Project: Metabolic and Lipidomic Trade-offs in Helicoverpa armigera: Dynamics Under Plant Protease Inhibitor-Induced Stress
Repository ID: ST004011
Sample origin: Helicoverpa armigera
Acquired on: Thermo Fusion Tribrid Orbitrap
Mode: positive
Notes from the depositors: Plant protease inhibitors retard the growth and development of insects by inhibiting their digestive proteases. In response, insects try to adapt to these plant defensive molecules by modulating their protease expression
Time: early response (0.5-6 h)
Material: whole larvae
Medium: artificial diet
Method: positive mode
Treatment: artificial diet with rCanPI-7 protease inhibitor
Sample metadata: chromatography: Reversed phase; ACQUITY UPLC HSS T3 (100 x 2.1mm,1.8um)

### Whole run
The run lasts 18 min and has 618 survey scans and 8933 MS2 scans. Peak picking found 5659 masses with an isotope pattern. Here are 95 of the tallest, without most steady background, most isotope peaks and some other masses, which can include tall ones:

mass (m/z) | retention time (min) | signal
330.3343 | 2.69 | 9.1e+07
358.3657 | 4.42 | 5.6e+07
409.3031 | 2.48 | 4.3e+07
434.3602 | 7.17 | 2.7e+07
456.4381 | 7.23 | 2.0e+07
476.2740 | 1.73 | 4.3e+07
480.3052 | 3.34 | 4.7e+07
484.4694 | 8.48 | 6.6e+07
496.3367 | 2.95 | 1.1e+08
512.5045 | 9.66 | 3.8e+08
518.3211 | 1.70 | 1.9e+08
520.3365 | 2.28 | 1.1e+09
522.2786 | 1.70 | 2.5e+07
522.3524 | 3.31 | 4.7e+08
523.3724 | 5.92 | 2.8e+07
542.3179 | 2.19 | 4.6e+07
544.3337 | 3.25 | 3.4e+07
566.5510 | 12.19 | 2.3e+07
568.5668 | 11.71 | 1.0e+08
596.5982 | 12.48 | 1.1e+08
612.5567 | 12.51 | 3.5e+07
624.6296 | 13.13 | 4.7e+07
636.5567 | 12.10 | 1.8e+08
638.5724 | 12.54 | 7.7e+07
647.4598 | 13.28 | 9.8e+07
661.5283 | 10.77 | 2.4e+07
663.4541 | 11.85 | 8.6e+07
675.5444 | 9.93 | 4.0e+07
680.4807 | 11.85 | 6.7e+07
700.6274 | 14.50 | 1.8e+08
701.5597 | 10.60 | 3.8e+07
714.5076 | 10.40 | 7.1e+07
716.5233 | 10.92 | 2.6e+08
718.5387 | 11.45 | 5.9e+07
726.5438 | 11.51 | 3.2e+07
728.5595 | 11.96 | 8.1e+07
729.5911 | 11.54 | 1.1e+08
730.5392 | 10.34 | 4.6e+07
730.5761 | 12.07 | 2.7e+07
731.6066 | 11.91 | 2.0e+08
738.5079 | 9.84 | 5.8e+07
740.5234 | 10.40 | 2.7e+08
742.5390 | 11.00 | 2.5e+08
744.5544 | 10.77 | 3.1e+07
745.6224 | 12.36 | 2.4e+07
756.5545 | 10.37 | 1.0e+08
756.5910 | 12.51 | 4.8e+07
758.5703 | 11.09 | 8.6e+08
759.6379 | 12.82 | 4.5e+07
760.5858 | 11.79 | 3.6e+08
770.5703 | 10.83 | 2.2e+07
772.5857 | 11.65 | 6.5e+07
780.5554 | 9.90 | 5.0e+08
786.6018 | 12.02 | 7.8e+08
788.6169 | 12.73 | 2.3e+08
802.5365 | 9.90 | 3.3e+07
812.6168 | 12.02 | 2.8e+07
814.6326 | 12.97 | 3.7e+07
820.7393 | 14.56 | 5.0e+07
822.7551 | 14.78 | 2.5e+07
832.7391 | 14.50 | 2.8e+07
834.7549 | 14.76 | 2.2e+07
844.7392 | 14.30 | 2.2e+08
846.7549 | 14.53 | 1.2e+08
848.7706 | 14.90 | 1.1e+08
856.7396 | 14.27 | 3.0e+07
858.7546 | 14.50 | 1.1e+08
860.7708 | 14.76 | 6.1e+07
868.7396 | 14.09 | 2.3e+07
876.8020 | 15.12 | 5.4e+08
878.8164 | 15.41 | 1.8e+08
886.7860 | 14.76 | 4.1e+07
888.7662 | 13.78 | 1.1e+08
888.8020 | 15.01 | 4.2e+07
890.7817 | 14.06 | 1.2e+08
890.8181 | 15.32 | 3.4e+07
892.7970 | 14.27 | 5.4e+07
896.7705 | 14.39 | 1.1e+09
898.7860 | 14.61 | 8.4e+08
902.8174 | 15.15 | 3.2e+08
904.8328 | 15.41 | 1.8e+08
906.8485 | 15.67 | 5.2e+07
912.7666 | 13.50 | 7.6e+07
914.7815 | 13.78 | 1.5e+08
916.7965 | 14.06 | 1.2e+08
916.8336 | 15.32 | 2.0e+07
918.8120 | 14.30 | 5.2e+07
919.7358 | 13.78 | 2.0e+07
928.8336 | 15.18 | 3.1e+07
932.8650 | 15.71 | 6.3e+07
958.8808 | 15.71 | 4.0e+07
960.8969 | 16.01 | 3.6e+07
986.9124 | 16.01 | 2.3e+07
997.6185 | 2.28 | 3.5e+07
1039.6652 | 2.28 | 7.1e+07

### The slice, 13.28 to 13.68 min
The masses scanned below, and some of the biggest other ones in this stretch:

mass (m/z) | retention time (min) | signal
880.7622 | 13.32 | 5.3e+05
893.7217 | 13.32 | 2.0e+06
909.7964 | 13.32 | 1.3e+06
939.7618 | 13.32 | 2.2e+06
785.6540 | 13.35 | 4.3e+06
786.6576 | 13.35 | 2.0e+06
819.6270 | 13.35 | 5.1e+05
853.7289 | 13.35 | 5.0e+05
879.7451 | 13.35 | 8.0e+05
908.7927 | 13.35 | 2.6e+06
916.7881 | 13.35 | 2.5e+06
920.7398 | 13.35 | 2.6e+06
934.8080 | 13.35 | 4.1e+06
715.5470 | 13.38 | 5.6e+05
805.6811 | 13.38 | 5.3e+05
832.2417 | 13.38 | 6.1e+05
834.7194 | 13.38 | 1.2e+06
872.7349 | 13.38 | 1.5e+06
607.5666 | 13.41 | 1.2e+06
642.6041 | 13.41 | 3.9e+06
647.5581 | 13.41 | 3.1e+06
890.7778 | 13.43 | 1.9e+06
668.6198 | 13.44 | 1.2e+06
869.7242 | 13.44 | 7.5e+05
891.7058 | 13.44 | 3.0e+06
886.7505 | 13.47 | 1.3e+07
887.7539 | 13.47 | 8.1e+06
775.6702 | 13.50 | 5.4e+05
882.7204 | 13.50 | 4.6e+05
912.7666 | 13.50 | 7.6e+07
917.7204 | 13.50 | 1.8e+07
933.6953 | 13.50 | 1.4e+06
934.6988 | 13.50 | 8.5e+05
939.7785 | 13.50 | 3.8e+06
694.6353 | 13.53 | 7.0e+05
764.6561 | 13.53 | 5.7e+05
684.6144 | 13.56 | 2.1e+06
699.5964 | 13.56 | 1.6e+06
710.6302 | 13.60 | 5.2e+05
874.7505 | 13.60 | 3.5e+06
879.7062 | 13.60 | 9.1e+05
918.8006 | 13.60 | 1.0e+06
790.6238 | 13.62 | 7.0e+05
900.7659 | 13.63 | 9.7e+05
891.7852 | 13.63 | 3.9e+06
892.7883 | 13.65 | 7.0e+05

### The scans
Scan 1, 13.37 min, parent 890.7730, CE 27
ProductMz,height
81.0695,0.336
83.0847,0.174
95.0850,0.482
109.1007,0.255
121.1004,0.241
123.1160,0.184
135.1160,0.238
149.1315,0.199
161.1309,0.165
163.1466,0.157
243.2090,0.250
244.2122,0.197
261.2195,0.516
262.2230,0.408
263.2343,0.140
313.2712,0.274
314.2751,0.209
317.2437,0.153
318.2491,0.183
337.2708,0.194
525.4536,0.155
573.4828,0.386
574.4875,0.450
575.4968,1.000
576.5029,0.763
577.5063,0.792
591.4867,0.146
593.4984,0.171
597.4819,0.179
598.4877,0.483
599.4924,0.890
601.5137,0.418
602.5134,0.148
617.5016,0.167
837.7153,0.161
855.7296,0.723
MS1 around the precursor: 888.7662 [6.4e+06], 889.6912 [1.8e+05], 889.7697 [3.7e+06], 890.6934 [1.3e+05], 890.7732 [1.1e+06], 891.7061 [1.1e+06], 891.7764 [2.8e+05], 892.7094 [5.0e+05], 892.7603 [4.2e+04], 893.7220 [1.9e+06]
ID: Ion formula probably C55H104NO7+. Estimated probability 0.87. Class: Glycerolipids.
Peaks:
- 81.0695 C6H9+
- 83.0847 C6H11+
- 95.0850 C7H11+
- 109.1007 C8H13+
- 121.1004 C9H13+
- 123.1160 C9H15+
- 135.1160 C10H15+
- 149.1315 C11H17+
- 161.1309 C12H17+
- 163.1466 C12H19+
- 243.2090 C18H27+
- 261.2195 C18H29O+
- 263.2343 C18H31O+
- 313.2712 C19H37O3+
- 317.2437 C21H33O2+
- 337.2708 C21H37O3+
- 573.4828 C37H65O4+
- 575.4968 C37H67O4+
- 601.5137 C39H69O4+
- 602.5134 C38H68NO4+

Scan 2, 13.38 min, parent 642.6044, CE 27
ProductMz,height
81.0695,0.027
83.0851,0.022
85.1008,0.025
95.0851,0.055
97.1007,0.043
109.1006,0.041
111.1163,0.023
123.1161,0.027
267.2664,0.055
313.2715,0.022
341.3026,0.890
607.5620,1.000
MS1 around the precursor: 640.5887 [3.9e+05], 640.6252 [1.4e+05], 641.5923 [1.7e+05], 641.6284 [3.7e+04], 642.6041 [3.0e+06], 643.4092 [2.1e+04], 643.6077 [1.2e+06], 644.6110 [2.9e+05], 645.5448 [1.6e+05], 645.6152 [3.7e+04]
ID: Lipid: DG 18:0_18:0 (C39H76O5, [M+NH4]+).
Peaks:
- 95.0851 C7H11+
- 97.1007 C7H13+
- 109.1006 C8H13+
- 267.2664 C18H35O+
- 341.3026 C21H41O3+
- 607.5620 C39H75O4+ loss of H2O + NH3

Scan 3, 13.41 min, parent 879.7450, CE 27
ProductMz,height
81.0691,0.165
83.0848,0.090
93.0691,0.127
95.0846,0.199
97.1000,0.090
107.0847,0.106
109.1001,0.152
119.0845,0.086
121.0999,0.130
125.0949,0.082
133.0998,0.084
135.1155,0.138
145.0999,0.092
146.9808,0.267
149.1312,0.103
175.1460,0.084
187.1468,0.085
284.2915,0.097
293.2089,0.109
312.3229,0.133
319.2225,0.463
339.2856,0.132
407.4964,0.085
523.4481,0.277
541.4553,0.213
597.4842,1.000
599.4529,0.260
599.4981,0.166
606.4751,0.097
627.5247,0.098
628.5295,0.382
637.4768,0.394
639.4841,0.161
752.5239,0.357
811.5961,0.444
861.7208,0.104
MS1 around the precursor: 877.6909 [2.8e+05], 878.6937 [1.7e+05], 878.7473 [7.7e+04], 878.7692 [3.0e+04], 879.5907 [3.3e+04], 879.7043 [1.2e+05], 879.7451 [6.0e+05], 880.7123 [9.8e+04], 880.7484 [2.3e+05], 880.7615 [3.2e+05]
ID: C57H99O6+; most likely C57H98O6 as [M+H]+. No structure assigned. Estimated probability 0.89. Class: Glycerolipids.
Peaks:
- 81.0691 C6H9+
- 83.0848 C6H11+
- 93.0691 C7H9+
- 95.0846 C7H11+
- 97.1000 C7H13+
- 107.0847 C8H11+
- 109.1001 C8H13+
- 119.0845 C9H11+
- 121.0999 C9H13+
- 125.0949 C8H13O+
- 133.0998 C10H13+
- 135.1155 C10H15+
- 145.0999 C11H13+
- 149.1312 C11H17+
- 175.1460 C13H19+
- 187.1468 C14H19+
- 293.2089 C18H29O3+
- 319.2225 C20H31O3+
- 339.2856 C21H39O3+
- 523.4481 C36H59O2+
- 541.4553 C36H61O3+
- 597.4842 C39H65O4+
- 599.4981 C39H67O4+
- 637.4768 C41H65O5+
- 861.7208 C57H97O5+ loss of H2O

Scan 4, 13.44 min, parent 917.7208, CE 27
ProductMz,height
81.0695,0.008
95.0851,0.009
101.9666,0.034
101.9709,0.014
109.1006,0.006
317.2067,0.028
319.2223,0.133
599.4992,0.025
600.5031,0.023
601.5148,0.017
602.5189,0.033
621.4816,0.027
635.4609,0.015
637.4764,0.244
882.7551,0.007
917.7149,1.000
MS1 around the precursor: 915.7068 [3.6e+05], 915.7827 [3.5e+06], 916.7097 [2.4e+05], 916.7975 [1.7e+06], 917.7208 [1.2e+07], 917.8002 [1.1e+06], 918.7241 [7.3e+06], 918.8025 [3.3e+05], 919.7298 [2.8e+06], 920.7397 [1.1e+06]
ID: Ion formula probably C57H98NaO7+.

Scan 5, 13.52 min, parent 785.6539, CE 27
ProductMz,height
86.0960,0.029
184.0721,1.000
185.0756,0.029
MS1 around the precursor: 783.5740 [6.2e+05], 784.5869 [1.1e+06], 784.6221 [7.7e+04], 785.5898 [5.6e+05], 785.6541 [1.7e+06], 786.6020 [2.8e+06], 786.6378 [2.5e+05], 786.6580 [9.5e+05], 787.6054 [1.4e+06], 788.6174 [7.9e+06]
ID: Likely the lipid SM 40:2;O2 (C45H89N2O6P, [M+H]+). Estimated probability 0.89.
Peaks:
- 184.0721 C5H15NO4P+

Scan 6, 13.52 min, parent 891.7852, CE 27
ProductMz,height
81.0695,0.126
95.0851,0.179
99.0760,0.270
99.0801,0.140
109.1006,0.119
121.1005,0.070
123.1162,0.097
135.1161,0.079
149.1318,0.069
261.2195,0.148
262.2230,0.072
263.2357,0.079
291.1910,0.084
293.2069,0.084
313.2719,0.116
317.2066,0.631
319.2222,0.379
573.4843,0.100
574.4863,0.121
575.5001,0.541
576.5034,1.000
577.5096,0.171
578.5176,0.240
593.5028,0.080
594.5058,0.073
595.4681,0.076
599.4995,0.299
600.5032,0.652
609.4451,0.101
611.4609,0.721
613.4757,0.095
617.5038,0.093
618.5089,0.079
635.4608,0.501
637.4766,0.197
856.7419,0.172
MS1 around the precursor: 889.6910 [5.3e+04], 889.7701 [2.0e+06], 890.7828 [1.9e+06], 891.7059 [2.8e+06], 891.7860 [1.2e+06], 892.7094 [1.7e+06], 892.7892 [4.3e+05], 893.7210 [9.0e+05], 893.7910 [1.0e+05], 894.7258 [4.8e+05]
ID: Ion formula probably C55H104NO7+. The spectrum may be mixed.

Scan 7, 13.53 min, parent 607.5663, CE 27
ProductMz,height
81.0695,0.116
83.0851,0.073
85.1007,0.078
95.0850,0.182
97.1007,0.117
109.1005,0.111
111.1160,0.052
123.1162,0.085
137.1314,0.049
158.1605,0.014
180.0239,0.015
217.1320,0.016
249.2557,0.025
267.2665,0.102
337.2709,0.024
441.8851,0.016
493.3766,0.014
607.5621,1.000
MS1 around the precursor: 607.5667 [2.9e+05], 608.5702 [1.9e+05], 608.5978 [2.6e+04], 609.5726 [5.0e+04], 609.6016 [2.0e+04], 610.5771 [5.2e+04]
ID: Elutes with scan 2, and the two masses fit one molecule, C39H76O5, as [M+NH4]+ there and [M+H-H2O]+ here. That would make the ion C39H75O4+.
Peaks:
- 81.0695 C6H9+
- 83.0851 C6H11+
- 85.1007 C6H13+
- 95.0850 C7H11+
- 97.1007 C7H13+
- 109.1005 C8H13+
- 111.1160 C8H15+
- 123.1162 C9H15+
- 137.1314 C10H17+
- 249.2557 C18H33+
- 267.2665 C18H35O+
- 337.2709 C21H37O3+
- 607.5621 precursor

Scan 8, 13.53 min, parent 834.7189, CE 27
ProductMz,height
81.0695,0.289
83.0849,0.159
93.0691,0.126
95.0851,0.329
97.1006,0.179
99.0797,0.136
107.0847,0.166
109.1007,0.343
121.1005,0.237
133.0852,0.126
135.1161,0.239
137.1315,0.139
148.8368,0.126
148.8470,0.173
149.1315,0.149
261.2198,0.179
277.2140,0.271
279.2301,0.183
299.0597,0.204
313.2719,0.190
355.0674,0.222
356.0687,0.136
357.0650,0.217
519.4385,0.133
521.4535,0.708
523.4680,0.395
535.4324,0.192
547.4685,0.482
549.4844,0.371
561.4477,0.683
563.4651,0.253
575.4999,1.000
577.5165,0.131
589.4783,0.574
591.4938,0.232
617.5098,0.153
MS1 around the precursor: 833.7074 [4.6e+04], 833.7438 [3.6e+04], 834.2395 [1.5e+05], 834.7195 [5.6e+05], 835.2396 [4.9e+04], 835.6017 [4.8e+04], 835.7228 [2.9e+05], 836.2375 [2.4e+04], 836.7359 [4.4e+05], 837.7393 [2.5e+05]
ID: Ion formula probably C51H96NO7+. Estimated probability 0.71.
Peaks:
- 81.0695 C6H9+
- 83.0849 C6H11+
- 93.0691 C7H9+
- 95.0851 C7H11+
- 97.1006 C7H13+
- 99.0797 C6H11O+
- 107.0847 C8H11+
- 109.1007 C8H13+
- 121.1005 C9H13+
- 135.1161 C10H15+
- 137.1315 C10H17+
- 149.1315 C11H17+
- 261.2198 C18H29O+
- 277.2140 C18H29O2+
- 279.2301 C18H31O2+
- 313.2719 C19H37O3+
- 519.4385 C33H59O4+
- 521.4535 C33H61O4+
- 523.4680 C33H63O4+
- 535.4324 C33H59O5+
- 547.4685 C35H63O4+
- 549.4844 C35H65O4+
- 561.4477 C35H61O5+
- 563.4651 C35H63O5+
- 575.4999 C37H67O4+
- 577.5165 C37H69O4+
- 589.4783 C37H65O5+
- 591.4938 C37H67O5+
- 617.5098 C39H69O5+

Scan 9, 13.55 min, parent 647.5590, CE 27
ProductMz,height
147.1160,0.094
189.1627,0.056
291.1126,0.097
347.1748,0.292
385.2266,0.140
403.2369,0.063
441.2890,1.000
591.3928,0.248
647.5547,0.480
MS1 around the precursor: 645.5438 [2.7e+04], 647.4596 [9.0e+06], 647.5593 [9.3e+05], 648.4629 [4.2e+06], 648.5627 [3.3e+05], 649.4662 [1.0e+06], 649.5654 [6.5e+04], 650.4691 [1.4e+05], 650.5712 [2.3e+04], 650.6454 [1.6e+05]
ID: Comes out with scan 2, and together they fit one molecule, C39H76O5, as [M+NH4]+ there and [M+Na]+ here. That would make the ion C39H76NaO5+.

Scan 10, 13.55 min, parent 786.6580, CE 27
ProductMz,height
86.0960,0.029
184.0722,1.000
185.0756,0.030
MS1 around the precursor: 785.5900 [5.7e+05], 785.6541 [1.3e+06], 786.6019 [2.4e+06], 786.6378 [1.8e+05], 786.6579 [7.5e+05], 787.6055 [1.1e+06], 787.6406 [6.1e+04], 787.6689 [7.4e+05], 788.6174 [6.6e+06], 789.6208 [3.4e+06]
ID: Likely the lipid SM 40:2;O2 (C45H89N2O6P, [M+H]+). What was isolated is the M+1 isotope of that ion. Estimated probability 0.83. The spectrum may be mixed.

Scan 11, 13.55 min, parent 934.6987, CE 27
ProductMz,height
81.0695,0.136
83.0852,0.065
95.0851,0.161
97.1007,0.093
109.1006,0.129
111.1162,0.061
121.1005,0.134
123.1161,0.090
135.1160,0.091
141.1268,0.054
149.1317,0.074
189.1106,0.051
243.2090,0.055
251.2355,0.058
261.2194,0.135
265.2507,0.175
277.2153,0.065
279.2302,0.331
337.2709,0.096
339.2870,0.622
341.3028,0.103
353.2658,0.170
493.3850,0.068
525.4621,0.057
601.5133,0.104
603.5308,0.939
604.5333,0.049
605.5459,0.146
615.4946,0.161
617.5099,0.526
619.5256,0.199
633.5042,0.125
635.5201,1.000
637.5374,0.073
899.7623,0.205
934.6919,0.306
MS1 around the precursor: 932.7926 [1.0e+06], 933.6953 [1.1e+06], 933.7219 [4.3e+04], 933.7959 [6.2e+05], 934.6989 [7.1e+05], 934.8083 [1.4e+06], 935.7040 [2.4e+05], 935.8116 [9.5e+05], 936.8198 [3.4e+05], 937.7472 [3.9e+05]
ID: Fragments with one fitting formula: 149.1317 C11H17+, 135.1160 C10H15+, 123.1161 C9H15+, 121.1005 C9H13+, 111.1162 C8H15+, 109.1006 C8H13+, 97.1007 C7H13+, 95.0851 C7H11+, 83.0852 C6H11+, 81.0695 C6H9+. The spectrum may be mixed.

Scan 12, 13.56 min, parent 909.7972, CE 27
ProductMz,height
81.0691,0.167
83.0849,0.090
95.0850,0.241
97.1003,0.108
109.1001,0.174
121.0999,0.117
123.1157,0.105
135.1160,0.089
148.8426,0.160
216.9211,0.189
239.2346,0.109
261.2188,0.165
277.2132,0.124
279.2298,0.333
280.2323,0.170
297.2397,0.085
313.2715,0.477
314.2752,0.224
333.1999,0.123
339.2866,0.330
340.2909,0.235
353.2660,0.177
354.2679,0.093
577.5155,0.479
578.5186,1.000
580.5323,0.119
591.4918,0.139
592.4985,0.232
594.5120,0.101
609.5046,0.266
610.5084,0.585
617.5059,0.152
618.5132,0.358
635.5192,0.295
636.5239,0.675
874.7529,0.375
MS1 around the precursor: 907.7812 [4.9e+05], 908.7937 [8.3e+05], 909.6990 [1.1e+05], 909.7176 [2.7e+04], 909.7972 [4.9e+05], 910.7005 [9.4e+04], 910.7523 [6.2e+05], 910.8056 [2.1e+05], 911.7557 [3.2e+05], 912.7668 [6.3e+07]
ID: Ion formula C55H106NO8+; adduct and structure open. What was isolated is the M+1 isotope of that ion. Estimated probability 0.97.

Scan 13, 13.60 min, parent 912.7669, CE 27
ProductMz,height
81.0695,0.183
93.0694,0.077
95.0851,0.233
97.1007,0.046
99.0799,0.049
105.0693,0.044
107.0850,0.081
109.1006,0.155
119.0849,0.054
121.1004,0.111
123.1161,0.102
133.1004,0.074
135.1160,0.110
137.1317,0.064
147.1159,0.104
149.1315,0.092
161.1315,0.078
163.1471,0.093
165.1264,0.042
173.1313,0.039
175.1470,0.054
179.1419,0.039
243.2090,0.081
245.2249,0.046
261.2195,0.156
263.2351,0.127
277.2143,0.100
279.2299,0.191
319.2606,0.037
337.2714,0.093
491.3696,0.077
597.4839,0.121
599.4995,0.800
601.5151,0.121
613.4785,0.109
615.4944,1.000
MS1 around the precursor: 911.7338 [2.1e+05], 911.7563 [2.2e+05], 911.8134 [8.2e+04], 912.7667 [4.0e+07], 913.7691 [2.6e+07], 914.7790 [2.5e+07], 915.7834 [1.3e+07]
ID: Appears at about the same time as scan 4, and the two masses fit one molecule, C57H98O7, as [M+Na]+ there and [M+NH4]+ here. The ion is then C57H102NO7+.
Peaks:
- 81.0695 C6H9+
- 93.0694 C7H9+
- 95.0851 C7H11+
- 97.1007 C7H13+
- 99.0799 C6H11O+
- 105.0693 C8H9+
- 107.0850 C8H11+
- 109.1006 C8H13+
- 119.0849 C9H11+
- 121.1004 C9H13+
- 123.1161 C9H15+
- 133.1004 C10H13+
- 135.1160 C10H15+
- 137.1317 C10H17+
- 147.1159 C11H15+
- 149.1315 C11H17+
- 161.1315 C12H17+
- 163.1471 C12H19+
- 165.1264 C11H17O+
- 175.1470 C13H19+
- 243.2090 C18H27+
- 245.2249 C18H29+
- 261.2195 C18H29O+
- 263.2351 C18H31O+
- 277.2143 C18H29O2+
- 279.2299 C18H31O2+
- 337.2714 C21H37O3+
- 491.3696 C30H51O5+
- 597.4839 C39H65O4+
- 599.4995 C39H67O4+
- 601.5151 C39H69O4+
- 613.4785 C39H65O5+
- 615.4944 C39H67O5+

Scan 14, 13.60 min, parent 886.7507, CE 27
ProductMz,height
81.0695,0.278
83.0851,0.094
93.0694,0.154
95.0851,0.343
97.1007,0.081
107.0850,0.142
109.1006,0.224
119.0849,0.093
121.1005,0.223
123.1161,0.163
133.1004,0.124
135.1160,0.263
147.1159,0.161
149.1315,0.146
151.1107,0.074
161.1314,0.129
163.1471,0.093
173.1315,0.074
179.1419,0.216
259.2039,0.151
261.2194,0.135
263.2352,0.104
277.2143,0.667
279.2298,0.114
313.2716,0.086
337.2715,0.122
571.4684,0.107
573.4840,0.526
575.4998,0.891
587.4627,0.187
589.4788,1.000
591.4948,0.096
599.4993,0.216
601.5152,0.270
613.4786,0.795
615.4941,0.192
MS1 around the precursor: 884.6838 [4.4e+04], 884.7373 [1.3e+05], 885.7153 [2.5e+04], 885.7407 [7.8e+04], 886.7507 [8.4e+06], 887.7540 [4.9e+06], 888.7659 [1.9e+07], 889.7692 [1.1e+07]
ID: Ion formula probably C55H100NO7+.
Peaks:
- 81.0695 C6H9+
- 83.0851 C6H11+
- 93.0694 C7H9+
- 95.0851 C7H11+
- 97.1007 C7H13+
- 107.0850 C8H11+
- 109.1006 C8H13+
- 119.0849 C9H11+
- 121.1005 C9H13+
- 123.1161 C9H15+
- 133.1004 C10H13+
- 135.1160 C10H15+
- 147.1159 C11H15+
- 149.1315 C11H17+
- 151.1107 C10H15O+
- 161.1314 C12H17+
- 163.1471 C12H19+
- 173.1315 C13H17+
- 179.1419 C12H19O+
- 259.2039 C18H27O+
- 261.2194 C18H29O+
- 263.2352 C18H31O+
- 277.2143 C18H29O2+
- 279.2298 C18H31O2+
- 313.2716 C19H37O3+
- 337.2715 C21H37O3+
- 571.4684 C37H63O4+
- 573.4840 C37H65O4+
- 575.4998 C37H67O4+
- 587.4627 C37H63O5+
- 589.4788 C37H65O5+
- 591.4948 C37H67O5+
- 599.4993 C39H67O4+
- 601.5152 C39H69O4+
- 613.4786 C39H65O5+
- 615.4941 C39H67O5+

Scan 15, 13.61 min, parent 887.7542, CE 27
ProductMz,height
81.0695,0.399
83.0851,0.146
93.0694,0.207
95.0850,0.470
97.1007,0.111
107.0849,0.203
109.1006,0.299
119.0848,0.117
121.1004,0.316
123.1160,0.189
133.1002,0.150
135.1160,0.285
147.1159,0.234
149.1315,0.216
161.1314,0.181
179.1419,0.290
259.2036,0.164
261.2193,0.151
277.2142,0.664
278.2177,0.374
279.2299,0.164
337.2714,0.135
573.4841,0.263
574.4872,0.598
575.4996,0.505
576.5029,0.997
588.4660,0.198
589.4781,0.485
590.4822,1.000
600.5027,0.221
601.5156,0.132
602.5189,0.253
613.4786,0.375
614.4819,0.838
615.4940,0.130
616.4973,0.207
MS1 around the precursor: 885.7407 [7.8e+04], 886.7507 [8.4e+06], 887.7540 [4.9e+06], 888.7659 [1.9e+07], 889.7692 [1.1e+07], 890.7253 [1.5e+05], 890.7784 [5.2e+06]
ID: Ion formula probably C55H100NO7+.

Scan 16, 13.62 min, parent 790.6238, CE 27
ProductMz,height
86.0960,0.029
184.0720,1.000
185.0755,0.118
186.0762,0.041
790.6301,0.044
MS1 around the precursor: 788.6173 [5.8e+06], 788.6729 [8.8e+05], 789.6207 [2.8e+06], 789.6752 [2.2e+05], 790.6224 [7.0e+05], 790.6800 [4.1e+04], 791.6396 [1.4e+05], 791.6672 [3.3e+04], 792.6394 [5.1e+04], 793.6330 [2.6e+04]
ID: Likely the lipid PC 36:1 (C44H86NO8P, [M+H]+). What was isolated is the M+2 isotope of that ion. Estimated probability 0.77.

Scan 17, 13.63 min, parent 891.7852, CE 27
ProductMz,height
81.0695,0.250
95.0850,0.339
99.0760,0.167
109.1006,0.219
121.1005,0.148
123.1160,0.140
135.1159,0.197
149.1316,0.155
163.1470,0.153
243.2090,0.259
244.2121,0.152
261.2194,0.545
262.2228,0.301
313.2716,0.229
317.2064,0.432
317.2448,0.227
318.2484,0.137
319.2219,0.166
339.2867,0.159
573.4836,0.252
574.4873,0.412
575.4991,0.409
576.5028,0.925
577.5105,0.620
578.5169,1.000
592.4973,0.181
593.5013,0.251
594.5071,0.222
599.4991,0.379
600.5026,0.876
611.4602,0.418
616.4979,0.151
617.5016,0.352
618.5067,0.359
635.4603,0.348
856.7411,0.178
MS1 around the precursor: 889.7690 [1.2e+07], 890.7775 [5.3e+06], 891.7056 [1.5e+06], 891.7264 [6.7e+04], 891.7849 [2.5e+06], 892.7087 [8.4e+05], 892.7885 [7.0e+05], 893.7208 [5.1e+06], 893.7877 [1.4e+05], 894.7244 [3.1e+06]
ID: Ion formula C55H104NO7+; adduct and structure open. Estimated probability 0.97. Class: Glycerolipids. What was isolated is the M+1 isotope of that ion.

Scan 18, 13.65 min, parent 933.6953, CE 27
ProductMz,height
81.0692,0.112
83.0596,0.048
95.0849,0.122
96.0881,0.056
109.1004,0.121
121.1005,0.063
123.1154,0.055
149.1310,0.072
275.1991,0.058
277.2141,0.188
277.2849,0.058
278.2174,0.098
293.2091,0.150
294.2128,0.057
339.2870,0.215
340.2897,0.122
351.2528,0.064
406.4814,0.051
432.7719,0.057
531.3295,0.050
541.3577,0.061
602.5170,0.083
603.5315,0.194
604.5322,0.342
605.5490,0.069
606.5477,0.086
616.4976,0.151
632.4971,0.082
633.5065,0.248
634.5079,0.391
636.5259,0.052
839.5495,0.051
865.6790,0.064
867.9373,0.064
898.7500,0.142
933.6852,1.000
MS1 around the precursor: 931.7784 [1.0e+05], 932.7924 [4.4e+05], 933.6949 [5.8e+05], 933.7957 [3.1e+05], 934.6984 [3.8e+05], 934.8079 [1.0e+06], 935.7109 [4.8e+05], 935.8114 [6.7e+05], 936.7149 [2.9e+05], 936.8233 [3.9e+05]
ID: This mass peaks at the same time as that of scan 4, and the two masses fit one molecule, C57H98O7, as [M+Na]+ there and [M+K]+ here. That would make the ion C57H98KO7+.
Peaks:
- 81.0692 C6H9+
- 95.0849 C7H11+
- 109.1004 C8H13+
- 121.1005 C9H13+
- 123.1154 C9H15+
- 149.1310 C11H17+
- 275.1991 C18H27O2+
- 277.2141 C18H29O2+
- 293.2091 C18H29O3+
- 339.2870 C21H39O3+
- 351.2528 C21H35O4+
- 531.3295 C31H47O7+
- 541.3577 C32H54KO4+
- 603.5315 C39H71O4+
- 605.5490 C39H73O4+
- 633.5065 C39H69O6+
- 933.6852 precursor

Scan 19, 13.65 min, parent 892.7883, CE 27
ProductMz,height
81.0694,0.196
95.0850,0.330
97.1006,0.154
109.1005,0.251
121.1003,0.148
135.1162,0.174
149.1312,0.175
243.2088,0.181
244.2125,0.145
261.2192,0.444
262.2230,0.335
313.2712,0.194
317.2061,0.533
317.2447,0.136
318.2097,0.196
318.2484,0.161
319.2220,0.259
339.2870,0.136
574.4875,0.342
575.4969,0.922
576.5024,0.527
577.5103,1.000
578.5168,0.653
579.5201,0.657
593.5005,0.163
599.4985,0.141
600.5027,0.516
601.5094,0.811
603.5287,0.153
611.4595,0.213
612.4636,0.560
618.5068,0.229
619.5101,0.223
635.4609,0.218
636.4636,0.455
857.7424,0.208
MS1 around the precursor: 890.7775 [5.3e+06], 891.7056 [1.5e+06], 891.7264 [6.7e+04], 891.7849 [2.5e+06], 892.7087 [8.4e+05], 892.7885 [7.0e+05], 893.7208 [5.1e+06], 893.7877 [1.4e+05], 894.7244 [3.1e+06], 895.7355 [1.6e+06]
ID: Ion formula C55H104NO7+; adduct and structure open. Estimated probability 0.97. Class: Glycerolipids. What was isolated is the M+2 isotope of that ion. The spectrum may be mixed.

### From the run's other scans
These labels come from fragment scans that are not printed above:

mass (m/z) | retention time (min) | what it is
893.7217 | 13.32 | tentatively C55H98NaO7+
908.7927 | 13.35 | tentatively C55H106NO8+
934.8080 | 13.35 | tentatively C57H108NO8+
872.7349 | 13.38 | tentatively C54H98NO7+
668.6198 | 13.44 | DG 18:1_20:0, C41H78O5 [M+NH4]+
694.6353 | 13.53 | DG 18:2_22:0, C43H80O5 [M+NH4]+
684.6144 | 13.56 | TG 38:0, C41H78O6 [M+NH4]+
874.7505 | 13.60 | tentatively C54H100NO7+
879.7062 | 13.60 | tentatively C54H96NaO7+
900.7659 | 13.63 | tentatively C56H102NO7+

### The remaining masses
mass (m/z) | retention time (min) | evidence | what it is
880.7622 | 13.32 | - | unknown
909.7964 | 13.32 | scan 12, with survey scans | probably an isotope peak of 908.7927
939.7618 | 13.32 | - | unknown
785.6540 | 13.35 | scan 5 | likely SM 40:2;O2, C45H89N2O6P [M+H]+
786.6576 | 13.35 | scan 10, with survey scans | probably an isotope peak of 785.6540
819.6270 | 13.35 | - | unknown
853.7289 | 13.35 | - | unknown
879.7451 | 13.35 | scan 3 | probably C57H98O6 [M+H]+
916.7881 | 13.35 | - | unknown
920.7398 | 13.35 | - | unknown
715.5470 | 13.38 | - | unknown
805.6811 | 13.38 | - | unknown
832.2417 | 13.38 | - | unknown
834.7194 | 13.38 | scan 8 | tentatively C51H96NO7+
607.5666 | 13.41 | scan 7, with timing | probably [M+H-H2O]+ of the molecule that gives 642.6041 (DG 18:0_18:0)
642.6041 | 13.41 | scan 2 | DG 18:0_18:0, C39H76O5 [M+NH4]+
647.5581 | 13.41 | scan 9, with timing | probably [M+Na]+ of the molecule that gives 642.6041 (DG 18:0_18:0)
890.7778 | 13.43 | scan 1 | tentatively C55H104NO7+
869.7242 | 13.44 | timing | probably [M+H]+ of the molecule that gives 886.7505 (tentatively C55H96O7)
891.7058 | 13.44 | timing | probably [M+Na]+ of the molecule that gives 886.7505 (tentatively C55H96O7)
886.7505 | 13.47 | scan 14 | tentatively C55H100NO7+, which with 869.7242 and 891.7058 fits [M+NH4]+ of C55H96O7
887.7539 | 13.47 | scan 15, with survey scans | probably an isotope peak of 886.7505
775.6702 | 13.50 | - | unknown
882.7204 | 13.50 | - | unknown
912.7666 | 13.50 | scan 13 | tentatively C57H102NO7+, which with 917.7204 and 933.6953 fits [M+NH4]+ of C57H98O7
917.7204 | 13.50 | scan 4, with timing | probably [M+Na]+ of the molecule that gives 912.7666 (tentatively C57H98O7)
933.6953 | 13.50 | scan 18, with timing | probably [M+K]+ of the molecule that gives 912.7666 (tentatively C57H98O7)
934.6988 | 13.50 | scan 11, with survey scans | probably an isotope peak of 933.6953
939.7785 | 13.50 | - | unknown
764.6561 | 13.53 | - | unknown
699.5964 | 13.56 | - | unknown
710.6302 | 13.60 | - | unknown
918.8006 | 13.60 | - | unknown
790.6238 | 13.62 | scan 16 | perhaps an isotope peak of C44H87NO8P+
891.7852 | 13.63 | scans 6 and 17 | perhaps an isotope peak of C55H104NO7+
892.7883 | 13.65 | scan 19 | perhaps an isotope peak of C55H104NO7+

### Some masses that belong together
- At 13.41 min, 3 masses probably come from one molecule, DG 18:0_18:0 (C39H76O5): 642.6041 [M+NH4]+, 647.5581 [M+Na]+ and 607.5666 [M+H-H2O]+.
- At 13.47 min, 3 masses probably come from one molecule, C55H96O7: 886.7505 [M+NH4]+, 869.7242 [M+H]+ and 891.7058 [M+Na]+.
- At 13.50 min, 3 masses probably come from one molecule, C57H98O7: 912.7666 [M+NH4]+, 917.7204 [M+Na]+ and 933.6953 [M+K]+.